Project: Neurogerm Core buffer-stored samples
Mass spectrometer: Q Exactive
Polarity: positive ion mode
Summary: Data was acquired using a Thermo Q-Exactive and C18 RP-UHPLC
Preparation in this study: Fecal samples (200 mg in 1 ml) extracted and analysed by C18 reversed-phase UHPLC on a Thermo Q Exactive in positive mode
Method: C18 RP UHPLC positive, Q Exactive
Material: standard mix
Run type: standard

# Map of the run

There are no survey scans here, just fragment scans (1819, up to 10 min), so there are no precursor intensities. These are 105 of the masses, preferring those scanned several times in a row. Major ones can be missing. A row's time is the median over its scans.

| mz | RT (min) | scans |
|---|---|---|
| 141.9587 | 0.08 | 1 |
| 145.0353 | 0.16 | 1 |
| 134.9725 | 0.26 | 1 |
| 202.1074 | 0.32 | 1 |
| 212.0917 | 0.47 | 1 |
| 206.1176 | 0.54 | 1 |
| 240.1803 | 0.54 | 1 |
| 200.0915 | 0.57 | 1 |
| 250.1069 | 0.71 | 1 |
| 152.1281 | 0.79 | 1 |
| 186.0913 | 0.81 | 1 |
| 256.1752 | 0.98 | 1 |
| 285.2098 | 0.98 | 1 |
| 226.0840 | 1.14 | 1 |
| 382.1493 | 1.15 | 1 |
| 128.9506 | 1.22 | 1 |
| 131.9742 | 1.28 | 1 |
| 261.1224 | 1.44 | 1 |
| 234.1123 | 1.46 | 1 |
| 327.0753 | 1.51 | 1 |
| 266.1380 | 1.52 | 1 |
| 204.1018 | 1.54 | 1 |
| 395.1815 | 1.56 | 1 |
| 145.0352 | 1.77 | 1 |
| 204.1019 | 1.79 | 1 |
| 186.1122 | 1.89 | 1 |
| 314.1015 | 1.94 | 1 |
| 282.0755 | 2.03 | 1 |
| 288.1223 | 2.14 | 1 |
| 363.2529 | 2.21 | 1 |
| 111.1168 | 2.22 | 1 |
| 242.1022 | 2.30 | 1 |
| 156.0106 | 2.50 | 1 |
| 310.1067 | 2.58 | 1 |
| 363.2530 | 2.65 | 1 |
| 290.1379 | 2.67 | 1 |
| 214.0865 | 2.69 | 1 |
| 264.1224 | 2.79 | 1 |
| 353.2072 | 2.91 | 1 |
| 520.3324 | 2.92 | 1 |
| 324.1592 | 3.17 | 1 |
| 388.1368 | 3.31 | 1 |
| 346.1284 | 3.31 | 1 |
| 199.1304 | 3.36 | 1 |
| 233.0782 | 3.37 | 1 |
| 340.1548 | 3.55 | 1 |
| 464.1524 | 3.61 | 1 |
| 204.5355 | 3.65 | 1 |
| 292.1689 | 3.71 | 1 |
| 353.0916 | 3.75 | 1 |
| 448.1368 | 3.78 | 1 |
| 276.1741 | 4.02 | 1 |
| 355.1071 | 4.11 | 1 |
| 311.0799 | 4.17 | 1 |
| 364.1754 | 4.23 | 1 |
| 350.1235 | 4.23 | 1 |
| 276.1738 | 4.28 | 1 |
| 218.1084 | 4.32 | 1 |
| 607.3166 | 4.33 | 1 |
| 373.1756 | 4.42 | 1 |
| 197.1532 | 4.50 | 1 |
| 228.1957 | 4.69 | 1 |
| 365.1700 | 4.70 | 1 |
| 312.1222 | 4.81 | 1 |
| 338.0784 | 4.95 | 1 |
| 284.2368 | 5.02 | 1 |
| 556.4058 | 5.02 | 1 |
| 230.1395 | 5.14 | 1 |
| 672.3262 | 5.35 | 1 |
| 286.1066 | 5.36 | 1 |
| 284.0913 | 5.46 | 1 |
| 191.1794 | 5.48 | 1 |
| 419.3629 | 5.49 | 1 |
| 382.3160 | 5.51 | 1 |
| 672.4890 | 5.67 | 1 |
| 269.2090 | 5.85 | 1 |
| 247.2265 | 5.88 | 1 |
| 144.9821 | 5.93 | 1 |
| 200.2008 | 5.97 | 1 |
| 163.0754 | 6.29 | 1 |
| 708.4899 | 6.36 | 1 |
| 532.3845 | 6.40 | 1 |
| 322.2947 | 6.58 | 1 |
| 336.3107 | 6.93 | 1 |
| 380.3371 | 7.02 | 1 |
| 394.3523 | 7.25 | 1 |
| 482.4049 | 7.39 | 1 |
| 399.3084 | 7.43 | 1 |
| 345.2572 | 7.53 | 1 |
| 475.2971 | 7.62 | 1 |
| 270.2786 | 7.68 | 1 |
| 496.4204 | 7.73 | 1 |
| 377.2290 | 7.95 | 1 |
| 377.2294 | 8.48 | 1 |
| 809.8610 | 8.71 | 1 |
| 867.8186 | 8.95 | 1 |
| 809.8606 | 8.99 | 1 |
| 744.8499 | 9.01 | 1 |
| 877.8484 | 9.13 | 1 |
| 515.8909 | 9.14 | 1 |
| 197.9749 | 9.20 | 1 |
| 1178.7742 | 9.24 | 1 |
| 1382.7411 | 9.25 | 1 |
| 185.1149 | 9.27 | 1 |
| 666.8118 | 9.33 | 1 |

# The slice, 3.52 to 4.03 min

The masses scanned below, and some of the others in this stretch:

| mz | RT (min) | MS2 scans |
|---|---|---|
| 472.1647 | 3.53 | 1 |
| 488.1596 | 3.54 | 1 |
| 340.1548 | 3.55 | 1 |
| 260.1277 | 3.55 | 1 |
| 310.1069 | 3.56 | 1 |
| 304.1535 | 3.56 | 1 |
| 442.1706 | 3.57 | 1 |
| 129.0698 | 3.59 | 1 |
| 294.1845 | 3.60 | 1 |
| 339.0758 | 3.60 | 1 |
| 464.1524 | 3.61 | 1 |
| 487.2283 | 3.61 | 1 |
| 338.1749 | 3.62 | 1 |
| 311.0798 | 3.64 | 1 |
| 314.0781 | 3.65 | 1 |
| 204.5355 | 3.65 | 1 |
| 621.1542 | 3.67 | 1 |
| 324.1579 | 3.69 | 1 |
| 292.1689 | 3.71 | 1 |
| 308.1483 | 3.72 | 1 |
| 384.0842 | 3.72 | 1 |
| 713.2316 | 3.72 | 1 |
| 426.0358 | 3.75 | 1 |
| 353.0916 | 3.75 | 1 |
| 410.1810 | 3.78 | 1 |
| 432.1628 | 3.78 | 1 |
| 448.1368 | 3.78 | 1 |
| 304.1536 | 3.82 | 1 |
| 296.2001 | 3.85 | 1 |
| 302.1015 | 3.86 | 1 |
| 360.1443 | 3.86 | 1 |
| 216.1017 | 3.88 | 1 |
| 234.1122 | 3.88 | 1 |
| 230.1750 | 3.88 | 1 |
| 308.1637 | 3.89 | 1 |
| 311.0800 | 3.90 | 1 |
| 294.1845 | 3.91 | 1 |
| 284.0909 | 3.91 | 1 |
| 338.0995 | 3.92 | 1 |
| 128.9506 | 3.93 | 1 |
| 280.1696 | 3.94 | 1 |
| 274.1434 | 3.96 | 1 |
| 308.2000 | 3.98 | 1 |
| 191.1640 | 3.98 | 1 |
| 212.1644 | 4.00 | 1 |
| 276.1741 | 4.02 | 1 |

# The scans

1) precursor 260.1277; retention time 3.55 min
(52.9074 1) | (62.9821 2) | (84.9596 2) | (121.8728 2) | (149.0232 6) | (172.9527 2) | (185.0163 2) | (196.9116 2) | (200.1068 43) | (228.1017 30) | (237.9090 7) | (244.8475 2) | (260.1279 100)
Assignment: Ion formula C15H18NO3+; adduct and structure open.
Fragment ions: 260.1279 = precursor; 228.1017 = C14H14NO2+ (loss of CH4O); 200.1068 = C13H14NO+ (loss of C2H4O2); 149.0232 = C8H5O3+ (loss of C7H13N)

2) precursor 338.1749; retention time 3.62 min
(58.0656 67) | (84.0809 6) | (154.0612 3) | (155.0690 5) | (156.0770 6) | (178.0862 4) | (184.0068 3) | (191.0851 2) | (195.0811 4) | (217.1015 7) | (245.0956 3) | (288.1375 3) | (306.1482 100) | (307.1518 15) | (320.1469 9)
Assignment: Likely formula C21H23NO3 ([M+H]+, ion C21H24NO3+).
Fragment ions: 306.1482 = C20H20NO2+ (loss of CH4O); 217.1015 = C17H13+ (loss of C4H11NO3); 84.0809 = C5H10N+; 58.0656 = C3H8N+

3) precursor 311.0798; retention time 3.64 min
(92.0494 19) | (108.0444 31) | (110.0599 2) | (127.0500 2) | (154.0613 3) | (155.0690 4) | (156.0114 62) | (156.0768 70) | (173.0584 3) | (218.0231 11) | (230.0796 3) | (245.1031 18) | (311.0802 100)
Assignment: Sulfadimethoxine, C12H14N4O4S, [M+H]+, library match (level 2). SMILES COc1cc(NS(=O)(=O)c2ccc(N)cc2)nc(OC)n1 Alternative with the same formula: Sulfadoxine (COc1ncnc(NS(=O)(=O)c2ccc(N)cc2)c1OC).
Fragment ions: 311.0802 = precursor; 245.1031 = C12H13N4O2+ (loss of H2O2S); 218.0231 = C6H8N3O4S+ (loss of C6H7N); 156.0768 = C6H10N3O2+ (loss of C6H5NO2S); 156.0114 = C6H6NO2S+ (loss of C6H9N3O2); 154.0613 = C6H8N3O2+ (loss of C6H7NO2S); 127.0500 = C5H7N2O2+ (loss of C7H8N2O2S); 110.0599 = C6H8NO+; 108.0444 = C6H6NO+; 92.0494 = C6H6N+

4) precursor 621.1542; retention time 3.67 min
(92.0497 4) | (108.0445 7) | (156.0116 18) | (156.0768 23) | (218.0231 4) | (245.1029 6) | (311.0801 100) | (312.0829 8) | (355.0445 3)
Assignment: Appears at about the same time as scan 3, and the two masses fit one molecule, C12H14N4O4S, as [M+H]+ there and [2M+H]+ here. So this ion is probably C24H29N8O8S2+.
Fragment ions: 156.0768 = C6H10N3O2+; 156.0116 = C6H6NO2S+; 108.0445 = C6H6NO+

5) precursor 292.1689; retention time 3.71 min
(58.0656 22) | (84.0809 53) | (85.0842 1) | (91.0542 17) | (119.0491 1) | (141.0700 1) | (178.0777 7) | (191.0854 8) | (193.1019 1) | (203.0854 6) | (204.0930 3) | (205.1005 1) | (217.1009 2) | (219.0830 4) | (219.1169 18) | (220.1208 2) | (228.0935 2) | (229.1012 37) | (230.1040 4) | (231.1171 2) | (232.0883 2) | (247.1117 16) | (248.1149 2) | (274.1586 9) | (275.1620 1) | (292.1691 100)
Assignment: Likely formula C20H21NO ([M+H]+, ion C20H22NO+).
Fragment ions: 292.1691 = precursor; 274.1586 = C20H20N+ (loss of H2O); 247.1117 = C18H15O+ (loss of C2H7N); 231.1171 = C18H15+ (loss of C2H7NO); 229.1012 = C18H13+; 219.1169 = C17H15+ (loss of C3H7NO); 217.1009 = C17H13+ (loss of C3H9NO); 203.0854 = C16H11+ (loss of C4H11NO); 191.0854 = C15H11+ (loss of C5H11NO); 178.0777 = C14H10+•; 91.0542 = C7H7+; 84.0809 = C5H10N+; 58.0656 = C3H8N+
Chance of each structure for C20H21NO [M+H]+: CN(C)CCC=C1c2ccccc2C2OC2c2ccccc21 (0.24); CN(C)CCC=C1c2ccccc2CC(=O)c2ccccc21 (in silico) (0.14); other (0.62)

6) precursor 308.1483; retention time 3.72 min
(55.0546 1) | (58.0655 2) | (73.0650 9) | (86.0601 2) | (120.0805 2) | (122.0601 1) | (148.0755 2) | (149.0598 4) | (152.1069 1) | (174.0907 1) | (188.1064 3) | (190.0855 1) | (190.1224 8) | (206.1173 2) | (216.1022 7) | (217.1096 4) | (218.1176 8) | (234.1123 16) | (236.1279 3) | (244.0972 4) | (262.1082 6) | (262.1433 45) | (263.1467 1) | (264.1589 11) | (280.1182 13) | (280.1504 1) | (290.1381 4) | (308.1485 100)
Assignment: Ion formula C16H22NO5+; adduct and structure open.
Fragment ions: 308.1485 = precursor; 290.1381 = C16H20NO4+ (loss of H2O); 280.1182 = C14H18NO5+ (loss of C2H4); 264.1589 = C15H22NO3+ (loss of CO2); 262.1433 = C15H20NO3+ (loss of CH2O2); 262.1082 = C14H16NO4+ (loss of C2H6O); 244.0972 = C14H14NO3+; 236.1279 = C13H18NO3+ (loss of C3H4O2); 234.1123 = C13H16NO3+ (loss of C3H6O2); 218.1176 = C13H16NO2+ (loss of C3H6O3); 216.1022 = C13H14NO2+ (loss of C3H8O3); 190.1224 = C12H16NO+ (loss of C4H6O4); 188.1064 = C12H14NO+ (loss of C4H8O4); 149.0598 = C9H9O2+ (loss of C7H13NO3); 73.0650 = C4H9O+

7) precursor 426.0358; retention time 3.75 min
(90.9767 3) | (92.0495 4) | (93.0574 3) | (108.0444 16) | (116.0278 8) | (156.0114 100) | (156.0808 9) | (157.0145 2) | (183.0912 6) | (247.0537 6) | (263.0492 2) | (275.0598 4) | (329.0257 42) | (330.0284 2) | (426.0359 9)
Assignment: Likely formula C15H15N5O4S3 ([M+H]+, ion C15H16N5O4S3+). Likely class: Benzene and substituted derivatives.
Fragment ions: 426.0359 = precursor; 329.0257 = C10H11N5O4S2+•; 247.0537 = C12H11N2O2S+ (loss of C3H5N3O2S2); 156.0808 = C11H10N+; 156.0114 = C6H6NO2S+; 116.0278 = C3H6N3S+; 108.0444 = C6H6NO+; 92.0495 = C6H6N+
Chance of each structure for C15H15N5O4S3 [M+H]+: Cc1nnc(NS(=O)(=O)c2ccc(NS(=O)(=O)c3ccc(N)cc3)cc2)s1 (in silico) (0.22); other (0.78)

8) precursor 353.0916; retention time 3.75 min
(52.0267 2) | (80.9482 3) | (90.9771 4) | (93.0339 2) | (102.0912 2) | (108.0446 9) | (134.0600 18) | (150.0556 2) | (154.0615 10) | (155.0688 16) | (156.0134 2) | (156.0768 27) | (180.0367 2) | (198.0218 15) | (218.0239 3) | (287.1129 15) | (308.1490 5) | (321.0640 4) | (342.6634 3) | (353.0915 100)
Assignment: [M+H]+ of N4-Acetylsulfadimethoxine (C14H16N4O5S); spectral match. COc1cc(OC)nc(NS(=O)(=O)c2ccc(NC(C)=O)cc2)n1. Belongs to Benzenoids / Benzene and substituted derivatives.
Fragment ions: 353.0915 = precursor; 321.0640 = C13H13N4O4S+ (loss of CH4O); 287.1129 = C14H15N4O3+ (loss of H2O2S); 218.0239 = C6H8N3O4S+ (*S(=O)(=O)Nc1nc(OC)cc(OC)n1); 198.0218 = C8H8NO3S+ (*S(=O)(=O)c1ccc(NC(C)=O)cc1); 156.0768 = C6H10N3O2+ (*Nc1nc(OC)cc(OC)n1); 155.0688 = C6H9N3O2+•; 154.0615 = C6H8N3O2+ (*Nc1nc(OC)cc(OC)n1); 150.0556 = C8H8NO2+; 134.0600 = C8H8NO+ (*c1ccc(NC(C)=O)cc1); 108.0446 = C6H6NO+

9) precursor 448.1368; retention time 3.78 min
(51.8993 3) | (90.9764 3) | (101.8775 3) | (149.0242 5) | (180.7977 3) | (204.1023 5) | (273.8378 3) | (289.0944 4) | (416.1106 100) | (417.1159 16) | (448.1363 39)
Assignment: Likely formula C20H27NO8 ([M+K]+, ion C20H27KNO8+). This ion alone may not settle the call.
Fragment ions: 448.1363 = precursor; 416.1106 = C19H23KNO7+ (loss of CH4O); 204.1023 = C12H14NO2+; 149.0242 = C8H5O3+

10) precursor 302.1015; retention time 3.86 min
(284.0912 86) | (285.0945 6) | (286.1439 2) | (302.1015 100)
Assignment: Likely formula C16H15NO5 ([M+H]+, ion C16H16NO5+).
Fragment ions: 302.1015 = precursor; 284.0912 = C16H14NO4+ (loss of H2O)

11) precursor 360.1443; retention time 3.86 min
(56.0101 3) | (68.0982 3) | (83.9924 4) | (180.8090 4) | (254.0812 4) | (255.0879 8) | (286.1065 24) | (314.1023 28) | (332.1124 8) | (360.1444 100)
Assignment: Best ion formula, uncertain: C19H22NO6+.
Fragment ions: 360.1444 = precursor; 332.1124 = C17H18NO6+ (loss of C2H4); 314.1023 = C17H16NO5+ (loss of C2H6O); 286.1065 = C16H16NO4+ (loss of C3H6O2); 255.0879 = C12H15O6+ (loss of C7H7N); 254.0812 = C15H12NO3+ (loss of C4H10O3)
Chance of each structure for C19H21NO6 [M+H]+: CCOC(=O)C1=C2c3cc(OC)c(OC)cc3CC(C)(C)N2C(=O)C1=O (0.42); other (0.58)

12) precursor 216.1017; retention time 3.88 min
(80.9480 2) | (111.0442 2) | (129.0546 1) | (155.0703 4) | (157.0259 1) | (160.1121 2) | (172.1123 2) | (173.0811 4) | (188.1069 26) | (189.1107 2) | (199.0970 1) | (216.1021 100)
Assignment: Best ion formula, uncertain: C13H14NO2+.
Fragment ions: 216.1021 = precursor; 188.1069 = C12H14NO+ (loss of CO); 172.1123 = C12H14N+ (loss of CO2); 160.1121 = C11H14N+ (loss of C2O2); 111.0442 = C6H7O2+ (loss of C7H7N)

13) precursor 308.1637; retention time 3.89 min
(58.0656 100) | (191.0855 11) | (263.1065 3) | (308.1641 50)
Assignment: Ion formula C20H22NO2+; adduct and structure open.
Fragment ions: 308.1641 = precursor; 191.0855 = C15H11+ (loss of C5H11NO2); 58.0656 = C3H8N+

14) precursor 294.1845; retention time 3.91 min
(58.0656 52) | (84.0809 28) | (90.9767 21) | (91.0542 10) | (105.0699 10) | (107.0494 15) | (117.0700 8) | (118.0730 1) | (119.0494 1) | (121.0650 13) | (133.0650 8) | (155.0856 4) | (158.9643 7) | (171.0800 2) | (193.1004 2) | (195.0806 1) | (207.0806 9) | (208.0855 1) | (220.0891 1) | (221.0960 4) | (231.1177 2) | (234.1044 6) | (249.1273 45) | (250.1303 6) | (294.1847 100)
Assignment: Likely formula C20H23NO ([M+H]+, ion C20H24NO+). Likely class: Dibenzocycloheptenes.
Fragment ions: 294.1847 = precursor; 249.1273 = C18H17O+ (loss of C2H7N); 234.1044 = C17H14O+•; 221.0960 = C16H13O+ (loss of C4H11N); 207.0806 = C15H11O+ (loss of C5H13N); 155.0856 = C12H11+ (loss of C8H13NO); 133.0650 = C9H9O+ (loss of C11H15N); 121.0650 = C8H9O+ (loss of C12H15N); 117.0700 = C9H9+ (loss of C11H15NO); 107.0494 = C7H7O+ (loss of C13H17N); 105.0699 = C8H9+ (loss of C12H15NO); 91.0542 = C7H7+; 84.0809 = C5H10N+; 58.0656 = C3H8N+
Chance of each structure for C20H23NO [M+H]+: CN(C)CCC=C1c2ccccc2CCc2cc(O)ccc21 (0.22); CN(C)CCC=C1c2ccccc2CCc2ccc(O)cc21 (0.10); CN(C)CCC=C1c2ccccc2CCc2c(O)cccc21 (in silico) (0.03); other (0.65)

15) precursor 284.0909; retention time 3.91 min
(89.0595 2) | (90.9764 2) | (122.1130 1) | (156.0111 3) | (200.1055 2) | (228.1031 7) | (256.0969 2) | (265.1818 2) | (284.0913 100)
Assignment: Best ion formula, uncertain: C16H14NO4+. This ion alone may not settle the call.

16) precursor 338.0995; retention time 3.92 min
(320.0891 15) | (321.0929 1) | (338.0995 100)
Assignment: Likely formula C17H17NO5 ([M+Na]+, ion C17H17NNaO5+). This ion alone may not settle the call.
Fragment ions: 338.0995 = precursor; 320.0891 = C17H15NNaO4+ (loss of H2O)

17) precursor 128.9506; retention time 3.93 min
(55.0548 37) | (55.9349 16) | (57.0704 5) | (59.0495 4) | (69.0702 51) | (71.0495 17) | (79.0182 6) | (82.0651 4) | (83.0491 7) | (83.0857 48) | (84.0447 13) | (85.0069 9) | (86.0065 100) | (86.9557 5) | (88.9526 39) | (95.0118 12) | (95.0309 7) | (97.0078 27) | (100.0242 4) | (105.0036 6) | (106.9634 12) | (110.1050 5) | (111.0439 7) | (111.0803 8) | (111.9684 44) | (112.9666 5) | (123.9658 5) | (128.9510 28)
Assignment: Best ion formula, uncertain: C2H3Cl2O2+. The call may need more than this one scan. Much of the strong signal is not assigned to this ion.

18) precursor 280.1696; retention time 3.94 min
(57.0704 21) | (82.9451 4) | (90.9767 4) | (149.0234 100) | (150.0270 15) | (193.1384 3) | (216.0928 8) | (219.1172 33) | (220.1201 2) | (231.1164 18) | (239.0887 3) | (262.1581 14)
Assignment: Neutral losses: H2O to 262.1581. Fragments with one fitting formula: 57.0704 C4H9+.

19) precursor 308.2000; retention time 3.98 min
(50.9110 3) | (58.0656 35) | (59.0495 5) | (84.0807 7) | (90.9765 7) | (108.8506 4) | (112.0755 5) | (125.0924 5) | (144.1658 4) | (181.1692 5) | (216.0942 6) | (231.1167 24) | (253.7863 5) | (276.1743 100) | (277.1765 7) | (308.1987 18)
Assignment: Best ion formula, uncertain: C21H26NO+.
Fragment ions: 308.1987 = precursor; 276.1743 = C20H22N+ (loss of CH4O); 231.1167 = C18H15+; 112.0755 = C6H10NO+ (loss of C15H16); 84.0807 = C5H10N+; 59.0495 = C3H7O+; 58.0656 = C3H8N+
Chance of each structure for C21H25NO [M+H]+: COC1(CCCN(C)C)c2ccccc2C=Cc2ccccc21 (in silico) (0.14); other (0.86)

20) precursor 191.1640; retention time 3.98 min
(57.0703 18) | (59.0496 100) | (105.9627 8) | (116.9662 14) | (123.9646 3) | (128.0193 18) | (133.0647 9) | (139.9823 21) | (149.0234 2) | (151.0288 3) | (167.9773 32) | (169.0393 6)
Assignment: Likely formula C10H22O3 ([M+H]+, ion C10H23O3+). Likely class: Organooxygen compounds.
Fragment ions: 59.0496 = C3H7O+ (loss of C7H16O2); 57.0703 = C4H9+ (loss of C6H14O3)
Chance of each structure for C10H22O3 [M+H]+: 1-(1-butoxypropan-2-yloxy)propan-2-ol, CCCCOCC(C)OCC(C)O (0.21); 3-(3-butoxypropoxy)propan-1-ol, CCCCOCCCOCCCO (in silico) (0.05); 2-(2-butoxypropoxy)propan-1-ol, CCCCOC(C)COC(C)CO (0.04); other (0.70)

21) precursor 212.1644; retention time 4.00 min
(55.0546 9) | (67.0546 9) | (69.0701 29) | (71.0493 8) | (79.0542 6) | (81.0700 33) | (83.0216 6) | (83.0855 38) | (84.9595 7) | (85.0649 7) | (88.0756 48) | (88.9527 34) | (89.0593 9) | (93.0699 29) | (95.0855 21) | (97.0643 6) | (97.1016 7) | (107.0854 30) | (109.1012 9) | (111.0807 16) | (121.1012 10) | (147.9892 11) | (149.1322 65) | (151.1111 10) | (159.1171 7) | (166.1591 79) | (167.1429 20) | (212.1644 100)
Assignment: Ion formula C12H22NO2+; adduct and structure open.
Fragment ions: 212.1644 = precursor; 167.1429 = C11H19O+ (loss of CH3NO); 166.1591 = C11H20N+ (loss of CH2O2); 159.1171 = C12H15+ (loss of 2 H2O + NH3); 151.1111 = C10H15O+ (loss of C2H7NO); 149.1322 = C11H17+ (loss of CH5NO2); 121.1012 = C9H13+ (loss of C3H9NO2); 111.0807 = C7H11O+ (loss of C5H11NO); 109.1012 = C8H13+ (loss of C4H9NO2); 107.0854 = C8H11+ (loss of C4H11NO2); 97.1016 = C7H13+ (loss of C5H9NO2); 97.0643 = C6H9O+ (loss of C6H13NO); 95.0855 = C7H11+ (loss of C5H11NO2); 93.0699 = C7H9+ (loss of C5H13NO2); 88.0756 = C4H10NO+ (loss of C8H12O); 85.0649 = C5H9O+ (loss of C7H13NO); 83.0855 = C6H11+ (loss of C6H11NO2); 81.0700 = C6H9+ (loss of C6H13NO2); 79.0542 = C6H7+ (loss of C6H15NO2); 71.0493 = C4H7O+ (loss of C8H15NO); 69.0701 = C5H9+ (loss of C7H13NO2); 67.0546 = C5H7+ (loss of C7H15NO2); 55.0546 = C4H7+ (loss of C8H15NO2)

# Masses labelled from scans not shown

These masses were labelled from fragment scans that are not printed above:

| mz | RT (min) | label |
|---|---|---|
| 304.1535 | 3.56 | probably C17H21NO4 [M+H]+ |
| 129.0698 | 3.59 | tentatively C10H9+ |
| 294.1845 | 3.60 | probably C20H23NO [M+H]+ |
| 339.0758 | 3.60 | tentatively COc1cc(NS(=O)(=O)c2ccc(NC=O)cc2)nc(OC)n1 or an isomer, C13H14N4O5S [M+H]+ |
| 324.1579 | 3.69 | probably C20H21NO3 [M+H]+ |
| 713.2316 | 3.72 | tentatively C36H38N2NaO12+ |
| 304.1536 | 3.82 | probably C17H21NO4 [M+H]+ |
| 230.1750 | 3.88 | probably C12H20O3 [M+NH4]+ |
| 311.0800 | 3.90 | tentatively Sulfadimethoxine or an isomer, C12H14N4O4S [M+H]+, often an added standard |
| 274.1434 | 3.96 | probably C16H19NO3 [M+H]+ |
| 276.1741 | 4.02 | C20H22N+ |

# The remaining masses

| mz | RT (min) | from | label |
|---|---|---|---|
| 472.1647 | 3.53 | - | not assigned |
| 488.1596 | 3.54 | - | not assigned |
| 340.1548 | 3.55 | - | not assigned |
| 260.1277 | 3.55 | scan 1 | C15H18NO3+ |
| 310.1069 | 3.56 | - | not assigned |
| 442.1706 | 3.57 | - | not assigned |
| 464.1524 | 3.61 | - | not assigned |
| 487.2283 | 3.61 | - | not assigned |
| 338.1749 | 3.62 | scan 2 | probably C21H23NO3 [M+H]+ |
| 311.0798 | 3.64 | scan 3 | putatively Sulfadimethoxine or an isomer, C12H14N4O4S [M+H]+, often an added standard |
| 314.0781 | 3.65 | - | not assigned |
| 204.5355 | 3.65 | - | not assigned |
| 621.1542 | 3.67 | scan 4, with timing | probably [2M+H]+ of the molecule that gives 311.0798 (putatively Sulfadimethoxine or an isomer), often an added standard |
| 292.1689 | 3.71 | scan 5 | probably C20H21NO [M+H]+ |
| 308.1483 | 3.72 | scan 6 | C16H22NO5+ |
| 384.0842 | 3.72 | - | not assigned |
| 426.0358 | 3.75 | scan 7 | probably C15H15N5O4S3 [M+H]+ |
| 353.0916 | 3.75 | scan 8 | putatively N4-Acetylsulfadimethoxine, C14H16N4O5S [M+H]+ |
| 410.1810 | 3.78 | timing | probably [M+H]+ of the molecule that gives 448.1368 (C20H27NO8) |
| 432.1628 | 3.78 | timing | probably [M+Na]+ of the molecule that gives 448.1368 (C20H27NO8) |
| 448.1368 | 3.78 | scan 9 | probably C20H27NO8 [M+K]+ |
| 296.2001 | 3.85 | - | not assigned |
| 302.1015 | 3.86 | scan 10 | probably C16H15NO5 [M+H]+ |
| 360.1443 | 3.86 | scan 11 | tentatively C19H22NO6+ |
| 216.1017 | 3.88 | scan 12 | tentatively C13H14NO2+ |
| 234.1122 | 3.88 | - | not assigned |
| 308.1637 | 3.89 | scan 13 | C20H22NO2+ |
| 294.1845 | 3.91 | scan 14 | probably C20H23NO [M+H]+ |
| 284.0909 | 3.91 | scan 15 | tentatively C16H14NO4+ |
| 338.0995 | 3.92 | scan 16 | probably C17H17NO5 [M+Na]+ |
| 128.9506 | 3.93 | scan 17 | tentatively C2H3Cl2O2+ (the spectrum may be mixed) |
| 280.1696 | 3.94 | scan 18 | not assigned |
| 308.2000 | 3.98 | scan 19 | tentatively C21H26NO+ |
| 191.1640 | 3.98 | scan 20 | probably C10H22O3 [M+H]+ |
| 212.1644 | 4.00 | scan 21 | C12H22NO2+ |

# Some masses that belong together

- At 3.64 min, 2 masses probably come from one molecule, putatively Sulfadimethoxine or an isomer (C12H14N4O4S), often an added standard: 311.0798 [M+H]+ and 621.1542 [2M+H]+.
- At 3.78 min, 3 masses probably come from one molecule, C20H27NO8: 448.1368 [M+K]+, 410.1810 [M+H]+ and 432.1628 [M+Na]+.